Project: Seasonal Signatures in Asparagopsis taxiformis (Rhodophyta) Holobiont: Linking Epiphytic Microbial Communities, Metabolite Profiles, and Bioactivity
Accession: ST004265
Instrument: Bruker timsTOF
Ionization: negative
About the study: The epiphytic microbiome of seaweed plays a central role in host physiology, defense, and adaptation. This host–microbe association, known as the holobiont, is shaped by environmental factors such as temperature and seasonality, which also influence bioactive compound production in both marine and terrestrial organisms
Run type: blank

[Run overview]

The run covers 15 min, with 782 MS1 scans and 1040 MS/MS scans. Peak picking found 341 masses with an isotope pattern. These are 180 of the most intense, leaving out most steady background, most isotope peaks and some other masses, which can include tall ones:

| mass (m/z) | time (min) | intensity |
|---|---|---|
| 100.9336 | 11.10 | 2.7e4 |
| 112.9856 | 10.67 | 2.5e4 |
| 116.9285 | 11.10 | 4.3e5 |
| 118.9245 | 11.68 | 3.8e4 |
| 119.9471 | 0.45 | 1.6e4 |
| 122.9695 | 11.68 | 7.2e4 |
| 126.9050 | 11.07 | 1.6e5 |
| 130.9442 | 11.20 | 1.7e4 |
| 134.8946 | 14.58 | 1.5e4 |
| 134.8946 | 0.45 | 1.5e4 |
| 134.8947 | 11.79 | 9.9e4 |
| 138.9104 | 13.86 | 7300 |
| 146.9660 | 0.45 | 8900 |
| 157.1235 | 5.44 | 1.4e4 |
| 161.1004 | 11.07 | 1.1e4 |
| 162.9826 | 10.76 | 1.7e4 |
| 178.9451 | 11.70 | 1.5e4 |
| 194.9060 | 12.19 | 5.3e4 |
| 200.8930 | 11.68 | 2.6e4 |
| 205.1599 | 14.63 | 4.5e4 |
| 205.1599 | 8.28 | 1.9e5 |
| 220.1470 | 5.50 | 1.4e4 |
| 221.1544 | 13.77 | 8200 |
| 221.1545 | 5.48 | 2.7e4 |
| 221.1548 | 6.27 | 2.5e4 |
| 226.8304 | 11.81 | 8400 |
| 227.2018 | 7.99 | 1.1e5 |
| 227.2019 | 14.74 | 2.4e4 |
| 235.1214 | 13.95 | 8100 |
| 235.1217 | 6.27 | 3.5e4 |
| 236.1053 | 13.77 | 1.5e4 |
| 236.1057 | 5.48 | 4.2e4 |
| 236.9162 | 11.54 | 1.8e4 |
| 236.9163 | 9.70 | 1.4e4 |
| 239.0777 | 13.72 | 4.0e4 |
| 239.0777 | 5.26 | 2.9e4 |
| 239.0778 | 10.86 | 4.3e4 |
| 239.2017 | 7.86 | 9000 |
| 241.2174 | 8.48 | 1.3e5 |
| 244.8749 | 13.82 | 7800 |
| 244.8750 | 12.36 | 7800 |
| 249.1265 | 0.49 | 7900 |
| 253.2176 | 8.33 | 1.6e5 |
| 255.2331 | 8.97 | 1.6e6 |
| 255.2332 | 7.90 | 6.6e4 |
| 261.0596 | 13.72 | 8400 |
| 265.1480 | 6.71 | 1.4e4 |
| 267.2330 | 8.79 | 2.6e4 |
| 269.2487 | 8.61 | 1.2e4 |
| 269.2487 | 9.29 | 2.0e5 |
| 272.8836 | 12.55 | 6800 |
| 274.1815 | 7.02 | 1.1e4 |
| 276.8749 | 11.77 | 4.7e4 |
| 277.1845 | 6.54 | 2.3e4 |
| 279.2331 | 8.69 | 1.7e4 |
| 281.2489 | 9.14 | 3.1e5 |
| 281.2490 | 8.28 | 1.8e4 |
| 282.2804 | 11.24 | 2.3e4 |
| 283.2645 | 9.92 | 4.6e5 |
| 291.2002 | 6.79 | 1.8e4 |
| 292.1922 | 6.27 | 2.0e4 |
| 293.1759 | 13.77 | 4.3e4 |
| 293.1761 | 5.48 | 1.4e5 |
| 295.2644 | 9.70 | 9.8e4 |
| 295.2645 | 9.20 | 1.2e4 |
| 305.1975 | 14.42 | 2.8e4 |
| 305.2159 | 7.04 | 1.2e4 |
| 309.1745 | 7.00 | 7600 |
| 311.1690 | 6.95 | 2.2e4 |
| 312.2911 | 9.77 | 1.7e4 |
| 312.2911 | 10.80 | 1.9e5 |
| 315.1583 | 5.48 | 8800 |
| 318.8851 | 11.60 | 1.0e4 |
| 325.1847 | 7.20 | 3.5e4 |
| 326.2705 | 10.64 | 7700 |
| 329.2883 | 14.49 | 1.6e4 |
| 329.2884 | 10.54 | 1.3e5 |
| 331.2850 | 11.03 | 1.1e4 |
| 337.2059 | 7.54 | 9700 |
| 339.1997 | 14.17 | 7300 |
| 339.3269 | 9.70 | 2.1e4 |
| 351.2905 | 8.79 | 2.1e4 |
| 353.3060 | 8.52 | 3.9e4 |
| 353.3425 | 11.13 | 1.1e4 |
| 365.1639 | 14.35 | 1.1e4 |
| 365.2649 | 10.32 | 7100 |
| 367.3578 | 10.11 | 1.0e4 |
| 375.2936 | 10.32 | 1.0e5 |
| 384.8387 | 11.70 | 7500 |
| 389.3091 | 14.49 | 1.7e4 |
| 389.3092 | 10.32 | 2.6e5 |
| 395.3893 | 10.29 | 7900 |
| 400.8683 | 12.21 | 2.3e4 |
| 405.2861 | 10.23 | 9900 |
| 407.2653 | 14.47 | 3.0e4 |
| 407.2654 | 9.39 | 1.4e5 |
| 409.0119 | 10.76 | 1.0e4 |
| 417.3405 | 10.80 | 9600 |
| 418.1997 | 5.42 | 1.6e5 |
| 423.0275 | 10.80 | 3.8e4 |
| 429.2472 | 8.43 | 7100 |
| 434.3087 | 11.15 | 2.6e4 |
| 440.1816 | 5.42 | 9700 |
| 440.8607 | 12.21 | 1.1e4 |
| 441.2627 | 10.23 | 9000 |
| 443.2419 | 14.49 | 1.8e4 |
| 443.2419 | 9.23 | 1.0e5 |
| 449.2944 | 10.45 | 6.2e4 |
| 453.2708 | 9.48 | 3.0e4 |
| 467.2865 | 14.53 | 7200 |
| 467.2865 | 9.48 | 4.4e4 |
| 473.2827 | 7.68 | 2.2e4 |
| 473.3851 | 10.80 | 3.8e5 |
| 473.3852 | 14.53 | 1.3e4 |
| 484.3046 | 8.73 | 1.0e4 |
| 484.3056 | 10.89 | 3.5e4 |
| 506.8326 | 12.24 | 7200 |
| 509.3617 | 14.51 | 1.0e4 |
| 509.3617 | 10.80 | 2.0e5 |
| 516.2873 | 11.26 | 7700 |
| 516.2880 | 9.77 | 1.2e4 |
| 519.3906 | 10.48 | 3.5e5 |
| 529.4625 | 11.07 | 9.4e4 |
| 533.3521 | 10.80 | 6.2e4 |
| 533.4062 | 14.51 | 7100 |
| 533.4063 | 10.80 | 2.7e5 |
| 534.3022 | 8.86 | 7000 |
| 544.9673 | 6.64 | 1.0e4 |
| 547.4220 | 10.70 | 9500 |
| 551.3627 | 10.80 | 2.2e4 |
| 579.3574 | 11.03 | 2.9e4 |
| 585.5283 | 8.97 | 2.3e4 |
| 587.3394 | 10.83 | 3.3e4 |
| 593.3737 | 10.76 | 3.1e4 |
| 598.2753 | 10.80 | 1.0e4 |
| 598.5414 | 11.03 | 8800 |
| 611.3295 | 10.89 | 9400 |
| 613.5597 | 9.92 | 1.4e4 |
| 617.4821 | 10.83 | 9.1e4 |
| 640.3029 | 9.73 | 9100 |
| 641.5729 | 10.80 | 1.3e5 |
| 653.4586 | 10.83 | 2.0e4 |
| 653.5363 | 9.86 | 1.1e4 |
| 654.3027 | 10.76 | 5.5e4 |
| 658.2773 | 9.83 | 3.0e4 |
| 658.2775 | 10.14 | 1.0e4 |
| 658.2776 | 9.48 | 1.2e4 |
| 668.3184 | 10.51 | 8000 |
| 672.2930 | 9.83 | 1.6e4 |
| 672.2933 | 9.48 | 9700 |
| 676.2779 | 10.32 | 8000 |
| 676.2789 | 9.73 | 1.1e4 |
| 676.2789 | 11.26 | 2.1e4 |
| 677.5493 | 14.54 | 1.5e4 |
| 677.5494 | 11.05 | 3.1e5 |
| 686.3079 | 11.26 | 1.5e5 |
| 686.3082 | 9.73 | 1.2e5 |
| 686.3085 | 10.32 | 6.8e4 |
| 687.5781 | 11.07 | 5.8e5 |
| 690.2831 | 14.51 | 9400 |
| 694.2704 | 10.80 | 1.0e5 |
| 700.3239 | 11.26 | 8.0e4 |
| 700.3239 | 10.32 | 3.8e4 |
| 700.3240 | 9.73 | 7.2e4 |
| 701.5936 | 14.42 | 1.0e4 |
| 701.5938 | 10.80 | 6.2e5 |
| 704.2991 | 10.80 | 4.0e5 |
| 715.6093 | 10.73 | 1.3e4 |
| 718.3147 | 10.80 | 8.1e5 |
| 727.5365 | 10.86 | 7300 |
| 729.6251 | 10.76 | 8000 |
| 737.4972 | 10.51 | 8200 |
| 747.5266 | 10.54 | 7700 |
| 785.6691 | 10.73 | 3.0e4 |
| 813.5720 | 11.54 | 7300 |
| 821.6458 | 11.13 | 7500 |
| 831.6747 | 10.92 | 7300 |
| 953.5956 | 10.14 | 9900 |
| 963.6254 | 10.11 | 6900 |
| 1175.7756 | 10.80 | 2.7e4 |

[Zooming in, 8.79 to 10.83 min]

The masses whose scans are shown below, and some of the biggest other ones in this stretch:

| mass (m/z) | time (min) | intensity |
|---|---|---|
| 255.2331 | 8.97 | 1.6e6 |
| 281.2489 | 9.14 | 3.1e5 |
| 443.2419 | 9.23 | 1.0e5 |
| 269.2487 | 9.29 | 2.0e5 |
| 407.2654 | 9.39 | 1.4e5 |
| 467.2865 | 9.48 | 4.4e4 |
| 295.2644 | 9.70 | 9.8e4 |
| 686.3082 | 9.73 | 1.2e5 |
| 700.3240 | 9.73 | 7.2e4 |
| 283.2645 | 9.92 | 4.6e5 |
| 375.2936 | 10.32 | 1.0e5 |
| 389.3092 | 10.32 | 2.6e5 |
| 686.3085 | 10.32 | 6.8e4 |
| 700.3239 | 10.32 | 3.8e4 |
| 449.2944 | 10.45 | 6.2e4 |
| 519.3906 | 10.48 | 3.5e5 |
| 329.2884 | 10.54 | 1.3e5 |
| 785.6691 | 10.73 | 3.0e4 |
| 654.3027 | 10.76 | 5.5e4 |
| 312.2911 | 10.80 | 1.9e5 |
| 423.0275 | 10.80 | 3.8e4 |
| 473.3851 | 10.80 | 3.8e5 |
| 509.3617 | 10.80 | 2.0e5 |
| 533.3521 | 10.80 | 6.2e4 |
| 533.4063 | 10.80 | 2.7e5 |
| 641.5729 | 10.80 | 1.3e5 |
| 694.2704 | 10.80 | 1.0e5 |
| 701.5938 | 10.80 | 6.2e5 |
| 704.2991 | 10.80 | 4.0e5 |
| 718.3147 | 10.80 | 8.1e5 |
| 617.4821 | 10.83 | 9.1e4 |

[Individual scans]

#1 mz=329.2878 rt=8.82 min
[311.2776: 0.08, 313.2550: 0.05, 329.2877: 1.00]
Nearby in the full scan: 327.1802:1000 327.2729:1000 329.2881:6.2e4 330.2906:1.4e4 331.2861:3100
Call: Tentative composition C20H41OS-. This scan alone may not settle the call.
Assigned peaks: 329.2877 precursor; 311.2776 C20H39S-

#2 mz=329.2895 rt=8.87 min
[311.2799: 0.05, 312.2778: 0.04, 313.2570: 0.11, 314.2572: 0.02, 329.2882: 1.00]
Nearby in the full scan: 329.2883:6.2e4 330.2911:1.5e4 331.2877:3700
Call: Tentative composition C20H41OS-. This scan alone may not settle the call.

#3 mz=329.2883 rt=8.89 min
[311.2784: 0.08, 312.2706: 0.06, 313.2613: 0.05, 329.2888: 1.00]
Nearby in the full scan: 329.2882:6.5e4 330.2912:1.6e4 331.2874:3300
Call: Tentative composition C20H41OS-. This scan alone may not settle the call.

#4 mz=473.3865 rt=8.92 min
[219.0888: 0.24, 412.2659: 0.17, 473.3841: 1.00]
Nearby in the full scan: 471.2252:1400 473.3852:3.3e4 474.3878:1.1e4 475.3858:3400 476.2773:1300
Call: Tentative composition C27H53O6-. Another ion of the same compound would help confirm this.

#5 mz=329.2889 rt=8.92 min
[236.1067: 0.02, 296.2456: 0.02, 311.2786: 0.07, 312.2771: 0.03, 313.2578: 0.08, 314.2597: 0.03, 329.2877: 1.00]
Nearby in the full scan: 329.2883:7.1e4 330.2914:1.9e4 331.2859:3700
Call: Tentative composition C20H41OS-. This scan alone may not settle the call.
Assigned peaks: 329.2877 precursor; 313.2578 C19H37OS-; 311.2786 C20H39S-

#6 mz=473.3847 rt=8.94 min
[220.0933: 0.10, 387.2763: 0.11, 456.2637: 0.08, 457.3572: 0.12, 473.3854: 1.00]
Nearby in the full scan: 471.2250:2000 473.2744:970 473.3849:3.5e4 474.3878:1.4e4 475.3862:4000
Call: Tentative composition C27H53O6-. This scan alone may not settle the call.

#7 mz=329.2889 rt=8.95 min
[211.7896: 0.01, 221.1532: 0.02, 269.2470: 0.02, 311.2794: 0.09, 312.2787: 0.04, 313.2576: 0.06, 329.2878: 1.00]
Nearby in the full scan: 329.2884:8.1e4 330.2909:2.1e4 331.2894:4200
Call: Tentative composition C20H41OS-. This scan alone may not settle the call.

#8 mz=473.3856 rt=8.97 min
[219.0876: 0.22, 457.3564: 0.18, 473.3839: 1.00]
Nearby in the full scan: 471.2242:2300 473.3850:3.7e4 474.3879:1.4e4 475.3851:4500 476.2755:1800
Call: Tentative composition C27H53O6-. Another ion of the same compound would help confirm this.
Assigned peaks: 473.3839 precursor; 219.0876 C9H15O6-

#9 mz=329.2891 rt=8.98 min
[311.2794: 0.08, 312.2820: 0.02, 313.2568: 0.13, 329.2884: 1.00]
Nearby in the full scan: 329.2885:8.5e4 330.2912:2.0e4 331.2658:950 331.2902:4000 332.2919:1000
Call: Tentative composition C20H41OS-. This scan alone may not settle the call.
Assigned peaks: 329.2884 precursor; 313.2568 C19H37OS-

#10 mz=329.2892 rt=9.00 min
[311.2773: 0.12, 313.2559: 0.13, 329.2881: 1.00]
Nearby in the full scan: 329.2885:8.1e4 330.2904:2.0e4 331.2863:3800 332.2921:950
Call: Tentative composition C20H41OS-. This scan alone may not settle the call.

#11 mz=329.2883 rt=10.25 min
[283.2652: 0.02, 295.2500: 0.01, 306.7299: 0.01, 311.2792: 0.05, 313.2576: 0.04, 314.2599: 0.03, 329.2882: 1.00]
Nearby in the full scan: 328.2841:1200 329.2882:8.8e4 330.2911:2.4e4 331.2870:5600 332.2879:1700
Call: Tentative composition C20H41OS-. This scan alone may not settle the call.
Assigned peaks: 329.2882 precursor; 313.2576 C19H37OS-; 311.2792 C20H39S-

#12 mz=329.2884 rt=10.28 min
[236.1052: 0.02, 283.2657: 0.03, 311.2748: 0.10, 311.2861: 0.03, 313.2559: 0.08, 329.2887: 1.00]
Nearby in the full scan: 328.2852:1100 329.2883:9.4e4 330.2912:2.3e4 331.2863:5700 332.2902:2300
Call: Tentative composition C20H41OS-. This scan alone may not settle the call.

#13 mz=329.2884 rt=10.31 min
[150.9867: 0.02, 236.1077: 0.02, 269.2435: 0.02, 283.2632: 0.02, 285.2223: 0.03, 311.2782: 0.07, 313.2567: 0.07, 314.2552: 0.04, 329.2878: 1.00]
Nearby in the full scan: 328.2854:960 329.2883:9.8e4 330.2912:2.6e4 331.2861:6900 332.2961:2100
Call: Tentative composition C20H41OS-. This scan alone may not settle the call.

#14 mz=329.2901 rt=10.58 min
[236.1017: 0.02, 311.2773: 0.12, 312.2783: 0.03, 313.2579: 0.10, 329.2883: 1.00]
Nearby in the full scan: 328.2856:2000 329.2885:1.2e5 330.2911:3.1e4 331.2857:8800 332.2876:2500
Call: Tentative composition C19H38NO3-. What was isolated is the M+1 isotope of that ion.

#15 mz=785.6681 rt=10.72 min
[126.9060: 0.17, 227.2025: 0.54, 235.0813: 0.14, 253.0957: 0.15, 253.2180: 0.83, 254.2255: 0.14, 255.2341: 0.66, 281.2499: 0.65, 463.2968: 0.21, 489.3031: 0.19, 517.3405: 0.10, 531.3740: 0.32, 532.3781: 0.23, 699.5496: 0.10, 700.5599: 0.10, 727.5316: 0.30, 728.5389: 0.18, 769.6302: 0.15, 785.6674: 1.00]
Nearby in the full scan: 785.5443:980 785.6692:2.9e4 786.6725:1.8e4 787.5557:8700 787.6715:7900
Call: Tentative composition C50H89O6-. This scan alone may not settle the call.
Assigned peaks: 785.6674 precursor; 532.3781 C32H52O6-•; 281.2499 C18H33O2-; 255.2341 C16H31O2-; 253.2180 C16H29O2-; 227.2025 C14H27O2-

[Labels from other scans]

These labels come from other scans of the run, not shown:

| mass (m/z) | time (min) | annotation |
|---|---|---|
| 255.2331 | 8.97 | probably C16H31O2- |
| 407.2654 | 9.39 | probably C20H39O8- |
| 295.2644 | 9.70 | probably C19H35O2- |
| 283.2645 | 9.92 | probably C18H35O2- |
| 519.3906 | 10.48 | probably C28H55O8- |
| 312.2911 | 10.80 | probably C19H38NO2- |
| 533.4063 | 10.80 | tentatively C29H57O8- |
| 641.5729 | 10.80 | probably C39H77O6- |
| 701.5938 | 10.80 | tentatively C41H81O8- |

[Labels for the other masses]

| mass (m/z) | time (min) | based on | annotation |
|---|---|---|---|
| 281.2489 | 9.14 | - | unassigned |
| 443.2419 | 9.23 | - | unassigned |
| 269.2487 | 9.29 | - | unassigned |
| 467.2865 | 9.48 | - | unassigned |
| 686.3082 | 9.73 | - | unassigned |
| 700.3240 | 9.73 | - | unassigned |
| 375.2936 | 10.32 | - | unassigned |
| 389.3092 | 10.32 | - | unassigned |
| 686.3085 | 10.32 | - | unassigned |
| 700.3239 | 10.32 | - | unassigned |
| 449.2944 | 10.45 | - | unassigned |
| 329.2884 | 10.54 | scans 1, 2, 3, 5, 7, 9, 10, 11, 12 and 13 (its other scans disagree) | tentatively C20H41OS- |
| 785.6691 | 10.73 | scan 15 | tentatively C50H89O6- |
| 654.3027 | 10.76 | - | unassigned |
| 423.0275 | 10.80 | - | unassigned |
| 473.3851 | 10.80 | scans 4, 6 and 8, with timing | probably [M-H]- of the molecule that gives 533.4063 (tentatively C27H54O6) |
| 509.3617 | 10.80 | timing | probably [M+Cl]- of the molecule that gives 533.4063 (tentatively C27H54O6) |
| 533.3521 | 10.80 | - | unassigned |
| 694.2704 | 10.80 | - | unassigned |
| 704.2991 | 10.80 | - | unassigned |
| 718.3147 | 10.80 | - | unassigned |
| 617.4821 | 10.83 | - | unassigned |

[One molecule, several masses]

- At 10.80 min, 3 masses probably come from one molecule, C27H54O6: 533.4063 [M+CH3COO]-, 473.3851 [M-H]- and 509.3617 [M+Cl]-.